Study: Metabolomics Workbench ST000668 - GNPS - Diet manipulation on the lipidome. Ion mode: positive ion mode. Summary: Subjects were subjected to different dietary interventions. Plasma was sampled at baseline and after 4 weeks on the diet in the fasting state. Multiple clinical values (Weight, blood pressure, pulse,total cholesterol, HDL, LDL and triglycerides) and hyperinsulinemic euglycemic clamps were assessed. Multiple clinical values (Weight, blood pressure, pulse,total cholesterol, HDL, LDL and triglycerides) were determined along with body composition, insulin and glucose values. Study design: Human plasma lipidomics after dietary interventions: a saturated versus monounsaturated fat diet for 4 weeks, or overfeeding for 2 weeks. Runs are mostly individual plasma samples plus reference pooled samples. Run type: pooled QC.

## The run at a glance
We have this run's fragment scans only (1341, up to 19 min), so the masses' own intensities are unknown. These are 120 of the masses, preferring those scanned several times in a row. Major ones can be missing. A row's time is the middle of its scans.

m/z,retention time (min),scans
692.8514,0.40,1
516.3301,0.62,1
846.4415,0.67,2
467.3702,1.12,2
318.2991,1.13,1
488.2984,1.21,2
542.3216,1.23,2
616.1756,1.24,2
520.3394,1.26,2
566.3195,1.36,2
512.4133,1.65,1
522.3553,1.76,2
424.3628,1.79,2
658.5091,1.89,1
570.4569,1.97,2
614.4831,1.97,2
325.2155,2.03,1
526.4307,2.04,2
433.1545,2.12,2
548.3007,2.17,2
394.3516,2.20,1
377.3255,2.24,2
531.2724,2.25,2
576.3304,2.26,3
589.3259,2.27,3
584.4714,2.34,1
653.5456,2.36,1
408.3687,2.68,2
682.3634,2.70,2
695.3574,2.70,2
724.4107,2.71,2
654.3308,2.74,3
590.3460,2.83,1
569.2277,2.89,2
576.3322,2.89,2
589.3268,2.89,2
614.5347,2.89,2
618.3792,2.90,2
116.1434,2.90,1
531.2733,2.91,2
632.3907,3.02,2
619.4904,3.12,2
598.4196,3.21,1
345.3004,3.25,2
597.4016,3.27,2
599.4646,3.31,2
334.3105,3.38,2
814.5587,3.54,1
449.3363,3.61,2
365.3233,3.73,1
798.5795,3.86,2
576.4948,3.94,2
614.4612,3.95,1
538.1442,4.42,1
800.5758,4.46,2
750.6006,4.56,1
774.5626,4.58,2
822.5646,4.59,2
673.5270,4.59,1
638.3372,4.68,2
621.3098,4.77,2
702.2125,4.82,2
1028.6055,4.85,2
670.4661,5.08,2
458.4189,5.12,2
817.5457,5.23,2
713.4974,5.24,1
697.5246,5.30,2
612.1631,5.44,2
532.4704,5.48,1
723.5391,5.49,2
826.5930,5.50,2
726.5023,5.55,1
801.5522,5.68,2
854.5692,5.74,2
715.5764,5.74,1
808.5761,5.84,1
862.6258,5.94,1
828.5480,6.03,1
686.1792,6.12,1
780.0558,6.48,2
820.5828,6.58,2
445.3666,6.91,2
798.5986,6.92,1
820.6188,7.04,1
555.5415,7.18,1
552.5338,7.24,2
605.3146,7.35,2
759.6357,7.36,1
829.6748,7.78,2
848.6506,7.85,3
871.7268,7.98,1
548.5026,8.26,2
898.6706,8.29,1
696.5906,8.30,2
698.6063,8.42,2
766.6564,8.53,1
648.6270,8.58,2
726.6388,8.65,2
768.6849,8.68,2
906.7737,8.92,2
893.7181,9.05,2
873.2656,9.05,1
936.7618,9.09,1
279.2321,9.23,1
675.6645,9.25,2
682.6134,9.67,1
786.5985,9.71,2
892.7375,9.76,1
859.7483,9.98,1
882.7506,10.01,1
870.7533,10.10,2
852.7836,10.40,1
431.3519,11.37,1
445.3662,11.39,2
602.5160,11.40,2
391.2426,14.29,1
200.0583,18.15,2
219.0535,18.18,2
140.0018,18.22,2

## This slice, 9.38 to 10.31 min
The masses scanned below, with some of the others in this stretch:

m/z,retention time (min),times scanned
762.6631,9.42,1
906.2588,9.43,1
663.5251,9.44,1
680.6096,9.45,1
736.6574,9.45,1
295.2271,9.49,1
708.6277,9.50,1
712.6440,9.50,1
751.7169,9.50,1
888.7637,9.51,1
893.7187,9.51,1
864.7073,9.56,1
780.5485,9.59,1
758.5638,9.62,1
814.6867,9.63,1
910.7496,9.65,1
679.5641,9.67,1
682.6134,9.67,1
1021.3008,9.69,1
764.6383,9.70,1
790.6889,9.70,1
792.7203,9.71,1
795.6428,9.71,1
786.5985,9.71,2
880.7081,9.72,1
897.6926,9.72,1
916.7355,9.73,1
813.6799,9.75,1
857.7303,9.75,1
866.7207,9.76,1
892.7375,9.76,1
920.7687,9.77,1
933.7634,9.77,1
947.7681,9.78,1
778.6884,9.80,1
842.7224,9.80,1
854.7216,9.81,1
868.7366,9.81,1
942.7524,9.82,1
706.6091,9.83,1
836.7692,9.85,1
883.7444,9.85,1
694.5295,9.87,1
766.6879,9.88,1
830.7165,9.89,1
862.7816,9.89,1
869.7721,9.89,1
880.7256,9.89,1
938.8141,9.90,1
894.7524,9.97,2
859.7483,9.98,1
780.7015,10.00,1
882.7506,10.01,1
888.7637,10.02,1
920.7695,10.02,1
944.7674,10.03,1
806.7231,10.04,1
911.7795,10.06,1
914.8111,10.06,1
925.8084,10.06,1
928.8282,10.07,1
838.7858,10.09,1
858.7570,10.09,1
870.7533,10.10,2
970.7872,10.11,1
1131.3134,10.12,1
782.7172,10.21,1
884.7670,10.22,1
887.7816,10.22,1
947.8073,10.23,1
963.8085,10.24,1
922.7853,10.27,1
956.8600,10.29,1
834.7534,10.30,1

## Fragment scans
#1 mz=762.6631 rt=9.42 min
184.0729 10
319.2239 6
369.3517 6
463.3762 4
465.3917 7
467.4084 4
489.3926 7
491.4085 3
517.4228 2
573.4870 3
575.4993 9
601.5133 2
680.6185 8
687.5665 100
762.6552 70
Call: Tentative composition C47H88NO6+. Some main peaks are unassigned, so the spectrum may be mixed.

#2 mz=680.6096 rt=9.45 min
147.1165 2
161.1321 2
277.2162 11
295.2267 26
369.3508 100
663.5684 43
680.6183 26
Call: Candidate ion formulas, none certain: C42H83NO3P+, score 0.18.

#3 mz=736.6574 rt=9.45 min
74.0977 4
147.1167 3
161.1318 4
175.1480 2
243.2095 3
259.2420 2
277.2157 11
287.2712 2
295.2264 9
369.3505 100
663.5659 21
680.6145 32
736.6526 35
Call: C49H86NO3+; most likely C49H82O3 as [M+NH4]+. No structure assigned. Estimated probability 0.97. Class: Steroids and steroid derivatives.
Annotated peaks:
277.2157 C18H29O2+
295.2264 C18H31O3+
369.3505 C27H45+
663.5659 C45H75O3+ loss of C4H11N
736.6526 precursor
Ranked candidates for C49H82O3 [M+NH4]+:
24% CCCCCc1oc(CCCCCCCCCCC(=O)OC2CCC3(C)C(=CCC4C3CCC3(C)C(C(C)CCCC(C)C)CCC43)C2)c(C)c1C
5% CCCc1oc(CCCCCCCCCCCCC(=O)OC2CCC3(C)C(=CCC4C3CCC3(C)C(C(C)CCCC(C)C)CCC43)C2)c(C)c1C
71% not listed

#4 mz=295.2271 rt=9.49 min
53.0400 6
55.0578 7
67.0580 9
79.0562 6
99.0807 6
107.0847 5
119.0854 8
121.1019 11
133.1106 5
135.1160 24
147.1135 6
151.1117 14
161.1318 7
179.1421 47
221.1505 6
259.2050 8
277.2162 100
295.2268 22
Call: Composition C18H31O3+; not identified further. Estimated probability 1.00.
Annotated peaks:
99.0807 C6H11O+
107.0847 C8H11+
119.0854 C9H11+
121.1019 C9H13+
135.1160 C10H15+
151.1117 C10H15O+
161.1318 C12H17+
179.1421 C12H19O+
259.2050 C18H27O+ loss of 2 H2O
277.2162 C18H29O2+ loss of H2O
295.2268 precursor

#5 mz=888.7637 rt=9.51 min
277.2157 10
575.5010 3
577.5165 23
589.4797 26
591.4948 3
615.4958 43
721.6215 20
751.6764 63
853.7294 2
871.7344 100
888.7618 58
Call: Composition C55H102NO7+; not identified further. Estimated probability 1.00. Class: Glycerolipids.
Annotated peaks:
277.2157 C18H29O2+
577.5165 C37H69O4+
589.4797 C37H65O5+
615.4958 C39H67O5+
721.6215 C44H83NO6+•
751.6764 C47H91O6+
871.7344 C55H99O7+ loss of NH3
888.7618 precursor

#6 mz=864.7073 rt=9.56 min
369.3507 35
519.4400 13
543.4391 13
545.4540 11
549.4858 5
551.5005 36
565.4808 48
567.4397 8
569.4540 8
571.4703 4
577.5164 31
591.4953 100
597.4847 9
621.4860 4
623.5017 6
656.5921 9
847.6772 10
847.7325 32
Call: Tentative composition C55H94NO6+.
Annotated peaks:
369.3507 C27H45+
519.4400 C33H59O4+
543.4391 C35H59O4+
545.4540 C35H61O4+
549.4858 C35H65O4+
551.5005 C35H67O4+
565.4808 C35H65O5+
567.4397 C37H59O4+
569.4540 C37H61O4+
571.4703 C37H63O4+
577.5164 C37H69O4+
591.4953 C37H67O5+
597.4847 C39H65O4+
621.4860 C41H65O4+
623.5017 C41H67O4+
847.6772 C55H91O6+ loss of NH3

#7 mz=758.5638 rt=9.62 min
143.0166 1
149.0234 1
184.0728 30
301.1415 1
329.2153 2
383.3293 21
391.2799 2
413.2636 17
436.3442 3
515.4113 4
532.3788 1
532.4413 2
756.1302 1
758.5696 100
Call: phosphatidylcholine; PC 34:2; C42H80NO8P; [M+H]+.
Annotated peaks:
149.0234 C8H5O3+
184.0728 C5H15NO4P+
383.3293 C27H43O+
413.2636 C19H42O7P+
436.3442 C26H46NO4+
758.5696 precursor

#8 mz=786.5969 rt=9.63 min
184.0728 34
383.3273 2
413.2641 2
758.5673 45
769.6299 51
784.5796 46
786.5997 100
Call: phosphatidylcholine; PC 36:2; C44H84NO8P; [M+H]+. Only the total of carbons and double bonds is known.
Annotated peaks:
184.0728 C5H15NO4P+
758.5673 C42H81NO8P+ loss of C2H4
786.5997 precursor

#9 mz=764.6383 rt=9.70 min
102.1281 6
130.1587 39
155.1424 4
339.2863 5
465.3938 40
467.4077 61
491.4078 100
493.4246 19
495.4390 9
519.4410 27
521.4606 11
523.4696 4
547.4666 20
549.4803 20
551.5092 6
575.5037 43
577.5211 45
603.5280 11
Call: By mass alone: 130.1587 C8H20N+, 102.1281 C6H16N+.

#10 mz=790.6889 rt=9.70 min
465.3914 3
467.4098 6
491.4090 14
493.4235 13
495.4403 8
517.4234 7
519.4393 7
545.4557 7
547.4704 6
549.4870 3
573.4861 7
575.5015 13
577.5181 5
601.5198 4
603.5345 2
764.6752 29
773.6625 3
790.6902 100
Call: Composition C49H92NO6+; not identified further. Estimated probability 1.00. Class: Glycerolipids.
Annotated peaks:
465.3914 C29H53O4+
467.4098 C29H55O4+
491.4090 C31H55O4+
493.4235 C31H57O4+
495.4403 C31H59O4+
517.4234 C33H57O4+
519.4393 C33H59O4+
545.4557 C35H61O4+
547.4704 C35H63O4+
549.4870 C35H65O4+
573.4861 C37H65O4+
575.5015 C37H67O4+
577.5181 C37H69O4+
601.5198 C39H69O4+
603.5345 C39H71O4+
764.6752 C47H90NO6+ loss of C2H2
773.6625 C49H89O6+ loss of NH3
790.6902 precursor

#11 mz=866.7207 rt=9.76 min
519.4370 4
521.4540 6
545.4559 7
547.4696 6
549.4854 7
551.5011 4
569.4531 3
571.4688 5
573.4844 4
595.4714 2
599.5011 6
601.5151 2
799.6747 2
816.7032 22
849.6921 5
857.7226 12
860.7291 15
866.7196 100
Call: Composition C55H96NO6+; not identified further. Estimated probability 0.98. Class: Glycerolipids.
Annotated peaks:
519.4370 C33H59O4+
521.4540 C33H61O4+
545.4559 C35H61O4+
547.4696 C35H63O4+
549.4854 C35H65O4+
551.5011 C35H67O4+
569.4531 C37H61O4+
571.4688 C37H63O4+
573.4844 C37H65O4+
595.4714 C39H63O4+
599.5011 C39H67O4+
601.5151 C39H69O4+
799.6747 C51H91O6+ loss of C4H5N
816.7032 C51H94NO6+ loss of C4H2
849.6921 C55H93O6+ loss of NH3
866.7196 precursor

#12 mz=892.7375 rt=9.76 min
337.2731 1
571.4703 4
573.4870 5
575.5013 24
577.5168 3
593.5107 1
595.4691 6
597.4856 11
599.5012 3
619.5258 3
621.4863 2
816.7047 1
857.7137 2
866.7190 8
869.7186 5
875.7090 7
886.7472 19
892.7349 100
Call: Composition C57H98NO6+; not identified further. Estimated probability 0.99. Class: Glycerolipids.
Annotated peaks:
571.4703 C37H63O4+
573.4870 C37H65O4+
575.5013 C37H67O4+
577.5168 C37H69O4+
593.5107 C37H69O5+
595.4691 C39H63O4+
597.4856 C39H65O4+
599.5012 C39H67O4+
619.5258 C39H71O5+
621.4863 C41H65O4+
816.7047 C51H94NO6+ loss of C6H4
866.7190 C55H96NO6+ loss of C2H2
875.7090 C57H95O6+ loss of NH3
892.7349 precursor

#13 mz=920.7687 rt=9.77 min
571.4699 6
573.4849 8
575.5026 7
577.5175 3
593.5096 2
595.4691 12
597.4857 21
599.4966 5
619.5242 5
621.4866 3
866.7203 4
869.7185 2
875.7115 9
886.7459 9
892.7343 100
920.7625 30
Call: Composition C59H102NO6+; not identified further. Estimated probability 1.00. Class: Glycerolipids.
Annotated peaks:
571.4699 C37H63O4+
573.4849 C37H65O4+
575.5026 C37H67O4+
595.4691 C39H63O4+
597.4857 C39H65O4+
875.7115 C57H95O6+ loss of C2H7N
892.7343 C57H98NO6+ loss of C2H4
920.7625 precursor

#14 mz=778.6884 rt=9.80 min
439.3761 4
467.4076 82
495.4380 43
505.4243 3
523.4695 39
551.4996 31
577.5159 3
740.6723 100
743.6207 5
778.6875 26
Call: Composition C48H92NO6+; not identified further. Estimated probability 0.93. Class: Glycerolipids.
Annotated peaks:
439.3761 C27H51O4+
467.4076 C29H55O4+
495.4380 C31H59O4+
523.4695 C33H63O4+
551.4996 C35H67O4+
740.6723 C45H90NO6+ loss of C3H2
778.6875 precursor

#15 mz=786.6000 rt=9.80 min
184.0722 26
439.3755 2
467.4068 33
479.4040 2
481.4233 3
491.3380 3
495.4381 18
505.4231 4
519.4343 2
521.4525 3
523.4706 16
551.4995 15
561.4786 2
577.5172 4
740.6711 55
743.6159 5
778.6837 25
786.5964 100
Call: Tentative composition C44H85NO8P+. A better scan would help confirm this. Estimated probability 0.70.
Annotated peaks:
184.0722 C5H15NO4P+
439.3755 C27H51O4+
467.4068 C29H55O4+
481.4233 C30H57O4+
495.4381 C31H59O4+
505.4231 C32H57O4+
521.4525 C33H61O4+
523.4706 C33H63O4+
551.4995 C35H67O4+
577.5172 C37H69O4+
786.5964 precursor

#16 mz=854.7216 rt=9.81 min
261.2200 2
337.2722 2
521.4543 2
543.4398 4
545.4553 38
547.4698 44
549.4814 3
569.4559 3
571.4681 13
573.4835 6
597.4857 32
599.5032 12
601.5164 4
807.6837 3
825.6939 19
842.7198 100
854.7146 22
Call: Composition C54H96NO6+; not identified further. Estimated probability 0.99. Class: Glycerolipids.
Annotated peaks:
543.4398 C35H59O4+
545.4553 C35H61O4+
547.4698 C35H63O4+
571.4681 C37H63O4+
573.4835 C37H65O4+
597.4857 C39H65O4+
599.5032 C39H67O4+
825.6939 C53H93O6+ loss of CH3N
854.7146 precursor

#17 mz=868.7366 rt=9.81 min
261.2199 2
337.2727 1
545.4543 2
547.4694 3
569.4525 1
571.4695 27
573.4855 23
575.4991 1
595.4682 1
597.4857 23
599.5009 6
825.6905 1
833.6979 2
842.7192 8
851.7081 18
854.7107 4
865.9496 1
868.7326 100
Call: Composition C55H98NO6+; not identified further. Estimated probability 1.00. Class: Glycerolipids.
Annotated peaks:
261.2199 C18H29O+
545.4543 C35H61O4+
547.4694 C35H63O4+
569.4525 C37H61O4+
571.4695 C37H63O4+
573.4855 C37H65O4+
595.4682 C39H63O4+
597.4857 C39H65O4+
599.5009 C39H67O4+
825.6905 C53H93O6+ loss of C2H5N
833.6979 C55H93O5+ loss of H2O + NH3
842.7192 C53H96NO6+ loss of C2H2
851.7081 C55H95O6+ loss of NH3
868.7326 precursor

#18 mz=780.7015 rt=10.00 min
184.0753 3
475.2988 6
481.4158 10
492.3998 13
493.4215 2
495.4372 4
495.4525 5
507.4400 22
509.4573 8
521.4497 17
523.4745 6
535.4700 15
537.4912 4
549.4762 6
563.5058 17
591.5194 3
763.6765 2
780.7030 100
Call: Composition C48H94NO6+; not identified further. Estimated probability 1.00. Class: Glycerolipids.
Annotated peaks:
184.0753 C12H10NO+
493.4215 C31H57O4+
495.4372 C31H59O4+
507.4400 C32H59O4+
509.4573 C32H61O4+
523.4745 C33H63O4+
535.4700 C34H63O4+
537.4912 C34H65O4+
549.4762 C34H63NO4+•
563.5058 C36H67O4+
591.5194 C37H69NO4+•
763.6765 C48H91O6+ loss of NH3
780.7030 precursor

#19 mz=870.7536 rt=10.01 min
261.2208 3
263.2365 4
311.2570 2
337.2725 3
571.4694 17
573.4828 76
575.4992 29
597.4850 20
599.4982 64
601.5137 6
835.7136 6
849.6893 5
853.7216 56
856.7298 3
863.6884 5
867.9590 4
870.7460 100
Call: triacylglycerol; TG 52:5; C55H96O6; [M+NH4]+.
Annotated peaks:
263.2365 C18H31O+
571.4694 C37H63O4+
573.4828 C37H65O4+
575.4992 C37H67O4+
597.4850 C39H65O4+
599.4982 C39H67O4+
835.7136 C55H95O5+ loss of H2O + NH3
853.7216 C55H97O6+ loss of NH3
870.7460 precursor

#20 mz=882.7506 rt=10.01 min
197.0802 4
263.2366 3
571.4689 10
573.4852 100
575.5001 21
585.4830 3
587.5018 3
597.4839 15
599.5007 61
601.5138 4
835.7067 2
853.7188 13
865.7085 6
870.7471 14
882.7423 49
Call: Lipid: TG 53:6 (C56H96O6, [M+NH4]+).
Annotated peaks:
571.4689 C37H63O4+
573.4852 C37H65O4+
575.5001 C37H67O4+
597.4839 C39H65O4+
599.5007 C39H67O4+
601.5138 C39H69O4+
853.7188 C54H95NO6+•

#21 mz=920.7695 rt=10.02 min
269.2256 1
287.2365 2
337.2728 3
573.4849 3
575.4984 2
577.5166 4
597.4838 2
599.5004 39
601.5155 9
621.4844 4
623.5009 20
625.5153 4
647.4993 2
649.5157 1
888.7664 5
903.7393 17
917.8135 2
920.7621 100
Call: [M+NH4]+ of TG 56:8, C59H98O6 (rule-based lipid annotation).
Annotated peaks:
287.2365 C20H31O+
337.2728 C21H37O3+
573.4849 C37H65O4+
577.5166 C37H69O4+
597.4838 C39H65O4+
599.5004 C39H67O4+
601.5155 C39H69O4+
621.4844 C41H65O4+
623.5009 C41H67O4+
625.5153 C41H69O4+
647.4993 C43H67O4+
903.7393 C59H99O6+ loss of NH3
920.7621 precursor

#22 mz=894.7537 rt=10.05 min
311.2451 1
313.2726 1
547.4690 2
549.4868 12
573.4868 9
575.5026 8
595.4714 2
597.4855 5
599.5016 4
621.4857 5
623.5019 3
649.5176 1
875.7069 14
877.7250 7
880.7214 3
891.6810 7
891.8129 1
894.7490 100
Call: Level 3: TG 54:7 | C57H96O6 | [M+NH4]+.
Annotated peaks:
313.2726 C19H37O3+
547.4690 C35H63O4+
549.4868 C35H65O4+
573.4868 C37H65O4+
575.5026 C37H67O4+
595.4714 C39H63O4+
597.4855 C39H65O4+
599.5016 C39H67O4+
621.4857 C41H65O4+
623.5019 C41H67O4+
649.5176 C43H69O4+
877.7250 C57H97O6+ loss of NH3
894.7490 precursor

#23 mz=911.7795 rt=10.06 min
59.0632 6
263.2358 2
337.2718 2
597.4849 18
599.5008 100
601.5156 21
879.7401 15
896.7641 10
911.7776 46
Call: Composition C57H103N2O6+; not identified further. This ion alone may not settle the call. Estimated probability 0.95.

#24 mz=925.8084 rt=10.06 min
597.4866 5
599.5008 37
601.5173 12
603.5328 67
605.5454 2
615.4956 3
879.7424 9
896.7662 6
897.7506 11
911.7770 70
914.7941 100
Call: Tentative composition C59H106NO6+. What was isolated is the M+1 isotope of that ion.

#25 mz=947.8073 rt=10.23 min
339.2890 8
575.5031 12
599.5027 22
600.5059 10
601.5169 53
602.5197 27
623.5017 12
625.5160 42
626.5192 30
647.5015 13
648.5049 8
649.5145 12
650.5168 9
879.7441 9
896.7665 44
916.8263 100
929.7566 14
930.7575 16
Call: Tentative composition C62H107O6+. Estimated probability 0.74. Class: Glycerolipids.
Annotated peaks:
339.2890 C21H39O3+
575.5031 C37H67O4+
599.5027 C39H67O4+
601.5169 C39H69O4+
623.5017 C41H67O4+
625.5160 C41H69O4+
647.5015 C43H67O4+
649.5145 C43H69O4+
879.7441 C57H99O6+ loss of C5H8
896.7665 C61H100O4+•

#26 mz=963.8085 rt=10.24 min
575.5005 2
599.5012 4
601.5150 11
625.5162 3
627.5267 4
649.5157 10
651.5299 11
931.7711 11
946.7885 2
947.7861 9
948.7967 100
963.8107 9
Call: Tentative composition C61H107N2O6+. This ion alone may not settle the call.

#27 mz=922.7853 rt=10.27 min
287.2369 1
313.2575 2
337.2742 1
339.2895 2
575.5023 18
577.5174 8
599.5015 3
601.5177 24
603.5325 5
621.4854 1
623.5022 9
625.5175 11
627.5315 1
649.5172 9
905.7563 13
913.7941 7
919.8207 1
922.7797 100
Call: triacylglycerol; TG 56:7; C59H100O6; [M+NH4]+.
Annotated peaks:
287.2369 C20H31O+
337.2742 C21H37O3+
339.2895 C21H39O3+
575.5023 C37H67O4+
577.5174 C37H69O4+
599.5015 C39H67O4+
601.5177 C39H69O4+
603.5325 C39H71O4+
621.4854 C41H65O4+
623.5022 C41H67O4+
625.5175 C41H69O4+
627.5315 C41H71O4+
649.5172 C43H69O4+
905.7563 C59H101O6+ loss of NH3
922.7797 precursor

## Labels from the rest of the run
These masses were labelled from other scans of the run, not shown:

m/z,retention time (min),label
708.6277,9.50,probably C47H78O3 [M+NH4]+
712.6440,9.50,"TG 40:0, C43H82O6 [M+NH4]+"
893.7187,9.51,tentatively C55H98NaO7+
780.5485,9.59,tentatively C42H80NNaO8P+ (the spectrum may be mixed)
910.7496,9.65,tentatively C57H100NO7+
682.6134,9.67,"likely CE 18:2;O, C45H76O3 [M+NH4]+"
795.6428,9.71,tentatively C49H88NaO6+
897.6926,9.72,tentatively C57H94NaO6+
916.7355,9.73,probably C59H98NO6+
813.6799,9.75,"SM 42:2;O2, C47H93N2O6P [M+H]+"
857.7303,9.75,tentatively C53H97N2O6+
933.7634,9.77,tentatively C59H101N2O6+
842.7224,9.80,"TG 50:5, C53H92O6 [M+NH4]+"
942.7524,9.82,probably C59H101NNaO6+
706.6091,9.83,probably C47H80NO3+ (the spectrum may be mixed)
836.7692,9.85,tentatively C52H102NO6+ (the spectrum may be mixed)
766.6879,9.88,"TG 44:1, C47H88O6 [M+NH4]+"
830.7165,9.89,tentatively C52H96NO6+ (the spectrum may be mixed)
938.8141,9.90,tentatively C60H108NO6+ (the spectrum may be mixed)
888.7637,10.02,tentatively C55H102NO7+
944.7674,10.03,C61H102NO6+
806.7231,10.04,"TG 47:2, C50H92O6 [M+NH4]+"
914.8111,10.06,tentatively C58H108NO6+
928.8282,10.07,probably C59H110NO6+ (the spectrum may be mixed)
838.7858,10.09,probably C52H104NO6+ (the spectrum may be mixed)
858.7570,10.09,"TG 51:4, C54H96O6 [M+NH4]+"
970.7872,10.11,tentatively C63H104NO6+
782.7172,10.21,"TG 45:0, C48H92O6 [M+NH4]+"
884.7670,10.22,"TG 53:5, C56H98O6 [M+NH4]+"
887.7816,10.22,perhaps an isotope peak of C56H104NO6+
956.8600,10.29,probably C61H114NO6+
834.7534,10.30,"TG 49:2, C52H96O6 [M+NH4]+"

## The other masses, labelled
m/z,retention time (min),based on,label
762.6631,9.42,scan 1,tentatively C47H88NO6+ (the spectrum may be mixed)
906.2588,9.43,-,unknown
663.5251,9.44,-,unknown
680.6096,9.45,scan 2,unknown
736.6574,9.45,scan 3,probably C49H82O3 [M+NH4]+
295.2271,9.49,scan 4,C18H31O3+
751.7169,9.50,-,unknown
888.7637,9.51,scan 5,C55H102NO7+
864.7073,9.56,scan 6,tentatively C55H94NO6+
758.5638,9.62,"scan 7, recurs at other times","PC 34:2, C42H80NO8P [M+H]+ (perhaps background, or a peak's tail)"
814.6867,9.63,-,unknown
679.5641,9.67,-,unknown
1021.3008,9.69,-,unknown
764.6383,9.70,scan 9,unknown
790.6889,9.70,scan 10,C49H92NO6+
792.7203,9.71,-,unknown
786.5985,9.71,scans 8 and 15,"PC 36:2, C44H84NO8P [M+H]+"
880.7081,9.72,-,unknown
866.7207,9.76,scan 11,C55H96NO6+
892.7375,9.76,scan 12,C57H98NO6+
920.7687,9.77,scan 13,C59H102NO6+
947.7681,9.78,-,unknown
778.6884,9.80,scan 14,C48H92NO6+
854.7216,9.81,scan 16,C54H96NO6+
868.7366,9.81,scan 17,C55H98NO6+
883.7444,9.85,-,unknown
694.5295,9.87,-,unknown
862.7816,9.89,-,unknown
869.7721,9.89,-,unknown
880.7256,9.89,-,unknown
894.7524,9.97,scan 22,"TG 54:7, C57H96O6 [M+NH4]+"
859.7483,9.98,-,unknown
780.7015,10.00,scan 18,C48H94NO6+
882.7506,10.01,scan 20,"TG 53:6, C56H96O6 [M+NH4]+"
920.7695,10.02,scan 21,"TG 56:8, C59H98O6 [M+NH4]+"
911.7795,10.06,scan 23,probably C57H103N2O6+
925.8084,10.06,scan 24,perhaps an isotope peak of C59H106NO6+
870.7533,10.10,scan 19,"TG 52:5, C55H96O6 [M+NH4]+"
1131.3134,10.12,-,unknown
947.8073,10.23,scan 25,tentatively C62H107O6+
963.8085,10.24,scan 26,tentatively C61H107N2O6+
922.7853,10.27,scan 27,"TG 56:7, C59H100O6 [M+NH4]+"